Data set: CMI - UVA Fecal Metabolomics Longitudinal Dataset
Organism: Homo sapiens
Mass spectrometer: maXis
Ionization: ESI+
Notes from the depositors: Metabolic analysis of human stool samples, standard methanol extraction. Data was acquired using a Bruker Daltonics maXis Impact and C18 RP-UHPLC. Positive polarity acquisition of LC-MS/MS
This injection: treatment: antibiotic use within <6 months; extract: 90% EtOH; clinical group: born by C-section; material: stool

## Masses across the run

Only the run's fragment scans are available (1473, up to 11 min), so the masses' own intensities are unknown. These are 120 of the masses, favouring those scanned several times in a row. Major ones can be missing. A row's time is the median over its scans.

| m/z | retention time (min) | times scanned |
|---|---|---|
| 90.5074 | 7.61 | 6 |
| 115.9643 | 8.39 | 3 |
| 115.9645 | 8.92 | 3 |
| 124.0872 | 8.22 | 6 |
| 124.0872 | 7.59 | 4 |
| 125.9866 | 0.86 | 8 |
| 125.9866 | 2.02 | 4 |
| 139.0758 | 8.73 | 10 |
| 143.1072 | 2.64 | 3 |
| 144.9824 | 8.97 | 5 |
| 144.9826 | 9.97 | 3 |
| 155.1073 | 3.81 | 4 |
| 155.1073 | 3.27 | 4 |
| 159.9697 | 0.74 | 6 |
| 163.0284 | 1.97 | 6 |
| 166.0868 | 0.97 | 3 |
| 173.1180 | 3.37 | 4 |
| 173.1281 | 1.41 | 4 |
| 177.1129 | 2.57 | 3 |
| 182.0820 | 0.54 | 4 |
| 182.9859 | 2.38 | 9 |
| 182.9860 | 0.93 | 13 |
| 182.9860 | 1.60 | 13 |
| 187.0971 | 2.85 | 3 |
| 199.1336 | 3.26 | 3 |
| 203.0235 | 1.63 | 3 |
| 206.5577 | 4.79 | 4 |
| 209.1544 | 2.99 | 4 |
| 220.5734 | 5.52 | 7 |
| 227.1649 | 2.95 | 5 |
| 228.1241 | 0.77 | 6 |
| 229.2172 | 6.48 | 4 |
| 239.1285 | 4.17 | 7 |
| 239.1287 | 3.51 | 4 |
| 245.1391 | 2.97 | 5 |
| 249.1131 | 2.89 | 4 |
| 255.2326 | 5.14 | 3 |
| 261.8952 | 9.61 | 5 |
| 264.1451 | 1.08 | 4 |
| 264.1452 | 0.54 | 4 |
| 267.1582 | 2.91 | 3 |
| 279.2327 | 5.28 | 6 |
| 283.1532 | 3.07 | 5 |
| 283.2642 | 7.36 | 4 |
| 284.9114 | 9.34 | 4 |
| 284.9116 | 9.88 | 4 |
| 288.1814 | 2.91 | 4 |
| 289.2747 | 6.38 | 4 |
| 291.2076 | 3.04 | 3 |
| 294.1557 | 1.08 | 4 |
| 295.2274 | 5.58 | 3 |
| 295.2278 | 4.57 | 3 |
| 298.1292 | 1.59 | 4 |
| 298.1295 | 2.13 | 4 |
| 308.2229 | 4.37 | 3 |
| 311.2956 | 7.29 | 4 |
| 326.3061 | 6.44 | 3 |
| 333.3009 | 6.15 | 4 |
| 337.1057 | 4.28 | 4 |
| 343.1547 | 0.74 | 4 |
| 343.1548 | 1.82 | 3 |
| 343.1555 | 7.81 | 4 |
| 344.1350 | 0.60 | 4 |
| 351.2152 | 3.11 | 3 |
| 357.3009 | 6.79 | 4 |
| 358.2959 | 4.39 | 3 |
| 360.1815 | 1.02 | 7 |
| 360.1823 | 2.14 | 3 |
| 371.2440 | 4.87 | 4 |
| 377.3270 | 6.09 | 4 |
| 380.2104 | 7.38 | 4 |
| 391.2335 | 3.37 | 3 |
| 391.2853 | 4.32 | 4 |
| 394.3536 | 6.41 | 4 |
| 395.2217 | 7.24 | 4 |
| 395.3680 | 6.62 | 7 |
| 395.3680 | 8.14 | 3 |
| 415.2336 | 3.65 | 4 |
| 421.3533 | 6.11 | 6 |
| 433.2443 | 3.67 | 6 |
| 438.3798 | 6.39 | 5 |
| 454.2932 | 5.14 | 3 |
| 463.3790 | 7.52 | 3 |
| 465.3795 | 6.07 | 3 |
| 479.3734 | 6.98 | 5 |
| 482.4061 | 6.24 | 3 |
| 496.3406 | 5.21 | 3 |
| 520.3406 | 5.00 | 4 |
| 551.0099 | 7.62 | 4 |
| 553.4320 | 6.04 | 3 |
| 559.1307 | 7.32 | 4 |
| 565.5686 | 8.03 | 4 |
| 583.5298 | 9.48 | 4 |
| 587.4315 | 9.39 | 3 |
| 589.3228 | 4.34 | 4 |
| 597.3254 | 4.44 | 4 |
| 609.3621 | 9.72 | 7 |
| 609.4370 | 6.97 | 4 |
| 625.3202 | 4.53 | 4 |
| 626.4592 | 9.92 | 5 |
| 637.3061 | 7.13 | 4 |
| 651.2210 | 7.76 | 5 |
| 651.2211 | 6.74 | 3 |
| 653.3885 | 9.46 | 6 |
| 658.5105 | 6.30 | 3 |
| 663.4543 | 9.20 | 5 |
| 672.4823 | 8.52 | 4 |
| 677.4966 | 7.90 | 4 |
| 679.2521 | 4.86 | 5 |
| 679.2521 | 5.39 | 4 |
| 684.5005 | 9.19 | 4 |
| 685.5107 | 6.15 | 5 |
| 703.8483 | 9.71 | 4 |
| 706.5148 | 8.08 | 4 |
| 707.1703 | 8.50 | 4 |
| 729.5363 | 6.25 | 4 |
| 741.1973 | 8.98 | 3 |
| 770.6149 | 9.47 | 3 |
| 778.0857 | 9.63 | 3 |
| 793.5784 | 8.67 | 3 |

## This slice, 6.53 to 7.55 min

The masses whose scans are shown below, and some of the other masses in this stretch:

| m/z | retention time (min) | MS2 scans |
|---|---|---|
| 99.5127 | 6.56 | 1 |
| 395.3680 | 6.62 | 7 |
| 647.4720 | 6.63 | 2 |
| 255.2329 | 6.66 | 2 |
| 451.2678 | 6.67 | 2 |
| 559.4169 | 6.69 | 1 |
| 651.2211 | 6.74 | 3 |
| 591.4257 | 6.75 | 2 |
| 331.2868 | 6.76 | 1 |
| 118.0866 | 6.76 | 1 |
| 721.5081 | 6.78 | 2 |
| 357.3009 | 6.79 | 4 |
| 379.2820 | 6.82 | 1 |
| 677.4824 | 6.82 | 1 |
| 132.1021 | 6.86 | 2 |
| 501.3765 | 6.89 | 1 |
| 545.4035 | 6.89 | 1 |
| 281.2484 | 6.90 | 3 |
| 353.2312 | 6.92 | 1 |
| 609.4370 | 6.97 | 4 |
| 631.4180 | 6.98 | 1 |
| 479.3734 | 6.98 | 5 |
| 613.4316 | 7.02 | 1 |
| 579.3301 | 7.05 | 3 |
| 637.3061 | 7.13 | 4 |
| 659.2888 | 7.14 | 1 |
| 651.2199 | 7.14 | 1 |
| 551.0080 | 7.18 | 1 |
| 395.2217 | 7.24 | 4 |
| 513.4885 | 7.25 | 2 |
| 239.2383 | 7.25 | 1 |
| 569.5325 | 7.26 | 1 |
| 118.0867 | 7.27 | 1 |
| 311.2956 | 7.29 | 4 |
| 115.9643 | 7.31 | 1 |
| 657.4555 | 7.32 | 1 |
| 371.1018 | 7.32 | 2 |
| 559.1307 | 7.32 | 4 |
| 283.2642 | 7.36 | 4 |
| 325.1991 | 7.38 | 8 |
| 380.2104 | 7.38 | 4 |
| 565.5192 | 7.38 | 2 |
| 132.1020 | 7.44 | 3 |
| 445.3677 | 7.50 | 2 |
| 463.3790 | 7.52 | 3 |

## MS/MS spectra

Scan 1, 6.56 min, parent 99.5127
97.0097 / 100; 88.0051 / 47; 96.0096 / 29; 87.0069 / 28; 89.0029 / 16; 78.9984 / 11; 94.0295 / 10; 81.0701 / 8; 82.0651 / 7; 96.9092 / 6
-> Unassigned.

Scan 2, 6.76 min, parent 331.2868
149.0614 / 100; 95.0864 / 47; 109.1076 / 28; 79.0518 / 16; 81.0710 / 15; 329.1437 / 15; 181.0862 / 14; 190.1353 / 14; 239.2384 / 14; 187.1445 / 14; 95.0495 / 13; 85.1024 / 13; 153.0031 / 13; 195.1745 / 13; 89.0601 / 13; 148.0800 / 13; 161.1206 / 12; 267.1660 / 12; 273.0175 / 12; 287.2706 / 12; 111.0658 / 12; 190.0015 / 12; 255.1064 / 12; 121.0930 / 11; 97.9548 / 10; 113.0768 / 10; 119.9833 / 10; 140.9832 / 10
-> Composition C19H39O4+; not identified further. A better scan would help confirm this. Much of the strong signal is not assigned to this ion.

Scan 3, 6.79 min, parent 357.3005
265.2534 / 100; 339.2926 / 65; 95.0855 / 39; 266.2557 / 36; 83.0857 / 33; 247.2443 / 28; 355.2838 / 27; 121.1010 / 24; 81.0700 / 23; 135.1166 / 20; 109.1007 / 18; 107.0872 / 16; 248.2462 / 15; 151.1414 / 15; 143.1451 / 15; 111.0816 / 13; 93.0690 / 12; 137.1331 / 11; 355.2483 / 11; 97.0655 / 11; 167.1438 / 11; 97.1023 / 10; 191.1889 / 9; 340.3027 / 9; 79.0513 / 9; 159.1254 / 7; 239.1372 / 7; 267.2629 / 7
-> Likely formula C21H40O4 ([M+H]+, ion C21H41O4+). Confidence 0.92. Likely class: Glycerolipids.
Peak assignments:
m/z 81.0700 C6H9+
m/z 83.0857 C6H11+
m/z 95.0855 C7H11+
m/z 97.0655 C6H9O+
m/z 97.1023 C7H13+
m/z 109.1007 C8H13+
m/z 111.0816 C7H11O+
m/z 121.1010 C9H13+
m/z 135.1166 C10H15+
m/z 137.1331 C10H17+
m/z 167.1438 C11H19O+
m/z 265.2534 C18H33O+ (C3H8O3 lost)

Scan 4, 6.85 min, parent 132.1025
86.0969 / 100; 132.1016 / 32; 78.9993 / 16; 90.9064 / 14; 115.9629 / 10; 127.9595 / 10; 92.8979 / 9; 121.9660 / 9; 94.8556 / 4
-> Likely formula C6H13NO2 ([M+H]+, ion C6H14NO2+). Confidence 0.94. Likely class: Carboxylic acids and derivatives.
Chance of each structure for C6H13NO2 [M+H]+:
Leucine, CC(C)CC(N)C(=O)O, p=0.49
Isoleucine, CCC(C)C(N)C(=O)O, p=0.07
not listed, p=0.44
Peak assignments:
m/z 86.0969 C5H12N+ (CH2O2 lost)
m/z 132.1016 C6H14NO2+ (precursor)

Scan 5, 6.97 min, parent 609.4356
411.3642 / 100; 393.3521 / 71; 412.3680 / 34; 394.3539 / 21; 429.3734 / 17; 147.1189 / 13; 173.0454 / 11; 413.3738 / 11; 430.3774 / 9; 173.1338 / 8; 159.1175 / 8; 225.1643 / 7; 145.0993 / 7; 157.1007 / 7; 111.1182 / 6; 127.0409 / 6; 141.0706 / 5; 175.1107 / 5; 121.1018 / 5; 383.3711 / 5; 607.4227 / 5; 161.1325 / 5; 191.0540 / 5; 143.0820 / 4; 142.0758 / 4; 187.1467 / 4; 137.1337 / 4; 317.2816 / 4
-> Composition C35H61O8+; not identified further. A better scan would help confirm this.

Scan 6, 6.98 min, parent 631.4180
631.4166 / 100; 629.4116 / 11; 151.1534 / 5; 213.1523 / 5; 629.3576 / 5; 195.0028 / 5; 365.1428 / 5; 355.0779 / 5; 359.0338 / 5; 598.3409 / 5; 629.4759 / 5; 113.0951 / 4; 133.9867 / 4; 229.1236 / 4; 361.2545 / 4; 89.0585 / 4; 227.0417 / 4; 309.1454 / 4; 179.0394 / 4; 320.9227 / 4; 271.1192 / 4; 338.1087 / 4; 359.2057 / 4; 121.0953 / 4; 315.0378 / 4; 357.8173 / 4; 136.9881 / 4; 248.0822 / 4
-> Tentative composition C35H60NaO8+. Another ion of the same compound would help confirm this.

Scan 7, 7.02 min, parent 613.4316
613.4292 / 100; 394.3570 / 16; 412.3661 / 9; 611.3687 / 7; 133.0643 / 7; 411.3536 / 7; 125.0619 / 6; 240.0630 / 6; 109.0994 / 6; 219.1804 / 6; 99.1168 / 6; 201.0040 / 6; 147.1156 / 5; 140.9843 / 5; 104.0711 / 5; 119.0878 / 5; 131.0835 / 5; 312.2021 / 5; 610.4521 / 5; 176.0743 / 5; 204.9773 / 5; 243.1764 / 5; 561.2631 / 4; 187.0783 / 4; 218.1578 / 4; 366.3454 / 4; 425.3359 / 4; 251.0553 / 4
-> Small ions: 104.0711 C4H10NO2+, 99.1168 C7H15+.

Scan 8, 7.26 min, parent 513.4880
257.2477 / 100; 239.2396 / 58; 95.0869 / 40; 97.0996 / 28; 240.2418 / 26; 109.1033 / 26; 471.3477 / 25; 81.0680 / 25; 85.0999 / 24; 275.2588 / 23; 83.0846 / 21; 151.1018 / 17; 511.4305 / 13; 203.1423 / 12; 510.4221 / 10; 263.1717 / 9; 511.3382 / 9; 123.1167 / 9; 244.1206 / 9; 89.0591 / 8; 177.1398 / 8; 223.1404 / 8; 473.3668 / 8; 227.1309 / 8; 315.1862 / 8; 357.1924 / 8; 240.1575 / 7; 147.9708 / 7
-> Tentative composition C32H65O4+.

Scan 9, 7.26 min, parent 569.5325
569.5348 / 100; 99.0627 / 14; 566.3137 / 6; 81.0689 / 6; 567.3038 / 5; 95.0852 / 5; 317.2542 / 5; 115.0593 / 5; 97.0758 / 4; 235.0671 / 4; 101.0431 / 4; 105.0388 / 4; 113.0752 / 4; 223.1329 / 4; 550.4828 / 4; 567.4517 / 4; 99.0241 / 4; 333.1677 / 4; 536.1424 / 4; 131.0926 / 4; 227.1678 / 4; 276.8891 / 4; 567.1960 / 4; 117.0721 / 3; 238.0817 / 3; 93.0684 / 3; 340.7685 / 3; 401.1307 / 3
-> Small ions: 97.0758 C5H9N2+, 95.0852 C7H11+.

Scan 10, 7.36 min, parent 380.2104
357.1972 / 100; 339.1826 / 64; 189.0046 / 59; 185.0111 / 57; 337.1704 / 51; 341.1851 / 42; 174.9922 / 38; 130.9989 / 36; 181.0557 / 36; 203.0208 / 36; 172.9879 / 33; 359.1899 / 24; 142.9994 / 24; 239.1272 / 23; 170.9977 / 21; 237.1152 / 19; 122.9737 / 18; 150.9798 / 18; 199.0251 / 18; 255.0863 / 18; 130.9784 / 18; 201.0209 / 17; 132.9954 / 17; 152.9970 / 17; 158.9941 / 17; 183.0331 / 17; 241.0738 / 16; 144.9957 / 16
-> Unassigned.

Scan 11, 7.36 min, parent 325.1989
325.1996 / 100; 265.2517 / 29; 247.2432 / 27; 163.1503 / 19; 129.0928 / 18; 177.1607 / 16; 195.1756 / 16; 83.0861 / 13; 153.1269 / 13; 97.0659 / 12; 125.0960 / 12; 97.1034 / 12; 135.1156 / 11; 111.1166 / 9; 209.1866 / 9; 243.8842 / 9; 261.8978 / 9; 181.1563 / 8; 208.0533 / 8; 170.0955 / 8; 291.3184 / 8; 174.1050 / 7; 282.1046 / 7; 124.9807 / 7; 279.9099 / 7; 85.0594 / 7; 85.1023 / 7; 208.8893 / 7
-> Small ions: 111.1166 C8H15+, 83.0861 C6H11+.

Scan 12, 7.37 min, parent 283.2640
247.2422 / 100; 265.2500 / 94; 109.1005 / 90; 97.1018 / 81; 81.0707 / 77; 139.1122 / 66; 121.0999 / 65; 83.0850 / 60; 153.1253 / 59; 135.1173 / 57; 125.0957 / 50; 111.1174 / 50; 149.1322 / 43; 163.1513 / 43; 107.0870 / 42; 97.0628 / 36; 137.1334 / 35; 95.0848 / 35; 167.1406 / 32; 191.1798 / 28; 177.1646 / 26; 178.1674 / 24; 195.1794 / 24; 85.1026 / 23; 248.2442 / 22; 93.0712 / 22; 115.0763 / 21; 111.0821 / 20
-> Composition C18H35O2+; not identified further. May be an in-source fragment. Confidence 1.00.
Peak assignments:
m/z 81.0707 C6H9+
m/z 83.0850 C6H11+
m/z 95.0848 C7H11+
m/z 97.1018 C7H13+
m/z 109.1005 C8H13+
m/z 111.1174 C8H15+
m/z 115.0763 C6H11O2+
m/z 125.0957 C8H13O+
m/z 135.1173 C10H15+
m/z 137.1334 C10H17+
m/z 139.1122 C9H15O+
m/z 149.1322 C11H17+
m/z 247.2422 C18H31+ (2 H2O lost)

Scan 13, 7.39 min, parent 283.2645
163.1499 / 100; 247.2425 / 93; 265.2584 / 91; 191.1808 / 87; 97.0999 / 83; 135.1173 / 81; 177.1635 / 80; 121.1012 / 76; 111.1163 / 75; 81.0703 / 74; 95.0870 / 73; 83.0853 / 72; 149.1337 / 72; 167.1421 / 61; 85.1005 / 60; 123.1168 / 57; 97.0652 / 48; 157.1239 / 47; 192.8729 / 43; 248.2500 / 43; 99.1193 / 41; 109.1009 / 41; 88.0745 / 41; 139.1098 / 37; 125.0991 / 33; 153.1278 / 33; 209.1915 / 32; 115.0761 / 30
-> Composition C18H35O2+; not identified further. May be an in-source fragment.

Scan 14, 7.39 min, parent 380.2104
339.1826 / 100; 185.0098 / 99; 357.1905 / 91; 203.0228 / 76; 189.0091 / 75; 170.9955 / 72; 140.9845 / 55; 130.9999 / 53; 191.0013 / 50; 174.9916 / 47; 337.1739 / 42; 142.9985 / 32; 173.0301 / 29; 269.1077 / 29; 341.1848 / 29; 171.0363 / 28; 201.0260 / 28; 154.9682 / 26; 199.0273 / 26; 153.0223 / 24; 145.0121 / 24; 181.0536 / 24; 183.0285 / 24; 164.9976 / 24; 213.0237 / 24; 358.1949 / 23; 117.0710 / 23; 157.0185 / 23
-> Reads as metal adduct ion. Confidence 0.67.

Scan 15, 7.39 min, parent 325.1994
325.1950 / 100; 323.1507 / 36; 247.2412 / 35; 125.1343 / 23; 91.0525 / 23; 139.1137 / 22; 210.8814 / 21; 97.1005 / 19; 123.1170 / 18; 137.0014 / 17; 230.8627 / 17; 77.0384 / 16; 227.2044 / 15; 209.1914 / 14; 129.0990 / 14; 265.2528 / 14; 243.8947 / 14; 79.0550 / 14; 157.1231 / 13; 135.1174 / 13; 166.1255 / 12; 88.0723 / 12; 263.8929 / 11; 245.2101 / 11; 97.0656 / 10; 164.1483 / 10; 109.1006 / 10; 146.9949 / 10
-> Small ions: 157.1231 C9H17O2+, 135.1174 C10H15+, 123.1170 C9H15+, 97.0656 C6H9O+, 79.0550 C6H7+, 77.0384 C6H5+.

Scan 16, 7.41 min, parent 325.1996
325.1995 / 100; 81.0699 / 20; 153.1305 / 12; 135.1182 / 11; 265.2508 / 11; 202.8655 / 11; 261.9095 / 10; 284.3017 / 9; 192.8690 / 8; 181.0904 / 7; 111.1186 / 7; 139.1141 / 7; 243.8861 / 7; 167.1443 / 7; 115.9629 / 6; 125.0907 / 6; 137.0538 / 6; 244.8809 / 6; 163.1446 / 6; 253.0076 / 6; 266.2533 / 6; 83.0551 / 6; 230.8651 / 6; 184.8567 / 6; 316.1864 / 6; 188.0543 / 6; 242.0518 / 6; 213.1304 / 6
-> Small ions: 163.1446 C7H19N2O2+, 81.0699 C6H9+.

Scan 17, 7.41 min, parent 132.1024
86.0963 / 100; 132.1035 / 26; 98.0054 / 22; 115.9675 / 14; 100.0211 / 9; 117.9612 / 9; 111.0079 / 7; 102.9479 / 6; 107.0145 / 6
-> [M+H]+ of C6H13NO2; a weak lead is Leucine, CC(C)CC(N)C(=O)O or something close to it. Confidence 0.50.
Peak assignments:
m/z 86.0963 C5H12N+ (CH2O2 lost)
m/z 132.1035 C6H14NO2+ (precursor)

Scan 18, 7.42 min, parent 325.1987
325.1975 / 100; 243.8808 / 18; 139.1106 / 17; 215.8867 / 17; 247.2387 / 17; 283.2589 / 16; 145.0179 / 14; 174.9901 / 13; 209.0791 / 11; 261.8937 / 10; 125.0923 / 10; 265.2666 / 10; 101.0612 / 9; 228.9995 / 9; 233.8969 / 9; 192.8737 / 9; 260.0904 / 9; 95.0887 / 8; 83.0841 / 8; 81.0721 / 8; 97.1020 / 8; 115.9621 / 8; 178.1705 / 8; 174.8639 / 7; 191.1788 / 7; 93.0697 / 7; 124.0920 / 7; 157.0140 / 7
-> Small ions: 97.1020 C7H13+, 93.0697 C7H9+.

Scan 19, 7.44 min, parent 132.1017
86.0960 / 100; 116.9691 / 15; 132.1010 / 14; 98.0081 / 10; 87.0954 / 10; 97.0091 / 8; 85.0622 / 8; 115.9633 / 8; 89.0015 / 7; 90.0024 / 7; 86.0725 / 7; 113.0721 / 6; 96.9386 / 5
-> Likely formula C6H13NO2 ([M+H]+, ion C6H14NO2+). Confidence 0.93. Likely class: Carboxylic acids and derivatives. A better scan would help confirm this.
Chance of each structure for C6H13NO2 [M+H]+:
Leucine, CC(C)CC(N)C(=O)O, p=0.47
Isoleucine, CCC(C)C(N)C(=O)O, p=0.06
not listed, p=0.47
Peak assignments:
m/z 86.0960 C5H12N+ (CH2O2 lost)
m/z 132.1010 C6H14NO2+ (precursor)

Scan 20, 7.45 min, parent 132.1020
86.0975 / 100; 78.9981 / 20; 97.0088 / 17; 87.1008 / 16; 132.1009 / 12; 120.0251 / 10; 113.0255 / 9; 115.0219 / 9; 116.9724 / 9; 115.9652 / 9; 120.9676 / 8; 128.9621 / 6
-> Likely formula C6H13NO2 ([M+H]+, ion C6H14NO2+). Confidence 0.93. Likely class: Carboxylic acids and derivatives. A better scan would help confirm this.
Chance of each structure for C6H13NO2 [M+H]+:
Leucine, CC(C)CC(N)C(=O)O, p=0.48
Isoleucine, CCC(C)C(N)C(=O)O, p=0.06
not listed, p=0.46
Peak assignments:
m/z 86.0975 C5H12N+ (CH2O2 lost)
m/z 132.1009 C6H14NO2+ (precursor)

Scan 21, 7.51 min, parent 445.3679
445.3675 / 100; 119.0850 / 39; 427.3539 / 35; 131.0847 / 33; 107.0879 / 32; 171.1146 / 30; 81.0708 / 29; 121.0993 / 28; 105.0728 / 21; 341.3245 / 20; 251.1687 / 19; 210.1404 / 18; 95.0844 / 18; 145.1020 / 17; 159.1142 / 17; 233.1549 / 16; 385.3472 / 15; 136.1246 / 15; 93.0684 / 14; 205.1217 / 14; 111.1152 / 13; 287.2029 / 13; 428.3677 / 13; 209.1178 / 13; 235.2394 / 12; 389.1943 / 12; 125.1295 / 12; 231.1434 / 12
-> Tentative composition C29H49O3+.

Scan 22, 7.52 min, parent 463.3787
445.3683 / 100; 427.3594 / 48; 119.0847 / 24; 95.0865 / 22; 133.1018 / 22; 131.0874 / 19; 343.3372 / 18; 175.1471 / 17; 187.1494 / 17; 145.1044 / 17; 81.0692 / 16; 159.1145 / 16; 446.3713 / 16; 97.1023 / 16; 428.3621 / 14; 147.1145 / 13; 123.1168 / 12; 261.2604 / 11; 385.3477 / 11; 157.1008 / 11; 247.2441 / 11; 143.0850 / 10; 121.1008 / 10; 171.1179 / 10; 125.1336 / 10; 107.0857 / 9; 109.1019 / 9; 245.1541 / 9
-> Composition C29H51O4+; not identified further. Confidence 0.98.
Peak assignments:
m/z 81.0692 C6H9+
m/z 95.0865 C7H11+
m/z 97.1023 C7H13+
m/z 107.0857 C8H11+
m/z 109.1019 C8H13+
m/z 121.1008 C9H13+
m/z 123.1168 C9H15+
m/z 125.1336 C9H17+
m/z 133.1018 C10H13+
m/z 143.0850 C11H11+
m/z 157.1008 C12H13+
m/z 171.1179 C13H15+
m/z 187.1494 C14H19+
m/z 245.1541 C16H21O2+
m/z 343.3372 C25H43+
m/z 385.3477 C27H45O+ (C2H6O3 lost)
m/z 427.3594 C29H47O2+ (2 H2O lost)
m/z 445.3683 C29H49O3+ (H2O lost)

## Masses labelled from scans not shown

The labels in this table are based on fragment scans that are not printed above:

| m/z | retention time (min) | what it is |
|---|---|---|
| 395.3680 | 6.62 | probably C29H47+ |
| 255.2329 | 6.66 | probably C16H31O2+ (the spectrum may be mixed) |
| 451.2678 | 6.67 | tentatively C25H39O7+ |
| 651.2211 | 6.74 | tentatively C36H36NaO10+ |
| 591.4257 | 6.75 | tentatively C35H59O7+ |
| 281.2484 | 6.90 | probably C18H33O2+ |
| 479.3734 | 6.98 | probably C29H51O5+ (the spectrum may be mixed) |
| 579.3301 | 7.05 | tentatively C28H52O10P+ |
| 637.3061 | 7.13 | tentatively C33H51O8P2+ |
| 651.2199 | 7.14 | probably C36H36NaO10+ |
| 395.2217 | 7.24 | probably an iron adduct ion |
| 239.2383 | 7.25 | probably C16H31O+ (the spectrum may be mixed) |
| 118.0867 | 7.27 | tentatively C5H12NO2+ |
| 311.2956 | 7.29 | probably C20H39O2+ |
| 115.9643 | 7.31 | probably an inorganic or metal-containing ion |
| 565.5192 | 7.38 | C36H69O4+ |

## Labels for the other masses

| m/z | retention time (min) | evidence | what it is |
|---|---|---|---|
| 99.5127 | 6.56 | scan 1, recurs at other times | unassigned (perhaps background, or a peak's tail) |
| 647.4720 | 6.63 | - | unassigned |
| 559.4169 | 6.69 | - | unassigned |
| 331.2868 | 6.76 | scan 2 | probably C19H39O4+ (the spectrum may be mixed) |
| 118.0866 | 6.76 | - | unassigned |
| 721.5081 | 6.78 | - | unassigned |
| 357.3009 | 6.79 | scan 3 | probably C21H40O4 [M+H]+ |
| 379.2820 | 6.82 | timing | probably [M+Na]+ of the molecule that gives 357.3009 (C21H40O4) |
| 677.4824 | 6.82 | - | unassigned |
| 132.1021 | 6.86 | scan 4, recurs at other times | probably C6H13NO2 [M+H]+ (perhaps background, or a peak's tail) |
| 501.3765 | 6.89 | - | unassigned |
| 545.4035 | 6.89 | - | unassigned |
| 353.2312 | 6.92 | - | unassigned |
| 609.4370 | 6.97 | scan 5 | probably C35H61O8+ |
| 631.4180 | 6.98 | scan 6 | tentatively C35H60NaO8+ |
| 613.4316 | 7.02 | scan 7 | unassigned |
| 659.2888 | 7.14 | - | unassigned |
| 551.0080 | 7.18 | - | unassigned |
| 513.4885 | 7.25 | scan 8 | tentatively C32H65O4+ |
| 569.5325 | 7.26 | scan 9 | unassigned |
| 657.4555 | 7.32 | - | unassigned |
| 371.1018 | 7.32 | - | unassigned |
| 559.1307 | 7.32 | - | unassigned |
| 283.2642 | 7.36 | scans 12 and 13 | C18H35O2+ |
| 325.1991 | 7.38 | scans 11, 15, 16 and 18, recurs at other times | unassigned (perhaps background, or a peak's tail) |
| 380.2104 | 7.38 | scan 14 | probably a metal adduct ion |
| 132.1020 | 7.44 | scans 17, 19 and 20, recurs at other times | tentatively Leucine or an isomer, C6H13NO2 [M+H]+ (perhaps background, or a peak's tail) |
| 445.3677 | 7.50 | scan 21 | tentatively C29H49O3+ |
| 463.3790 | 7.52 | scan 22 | C29H51O4+ |

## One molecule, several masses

- At 6.79 min, 2 masses probably come from one molecule, C21H40O4: 357.3009 [M+H]+ and 379.2820 [M+Na]+.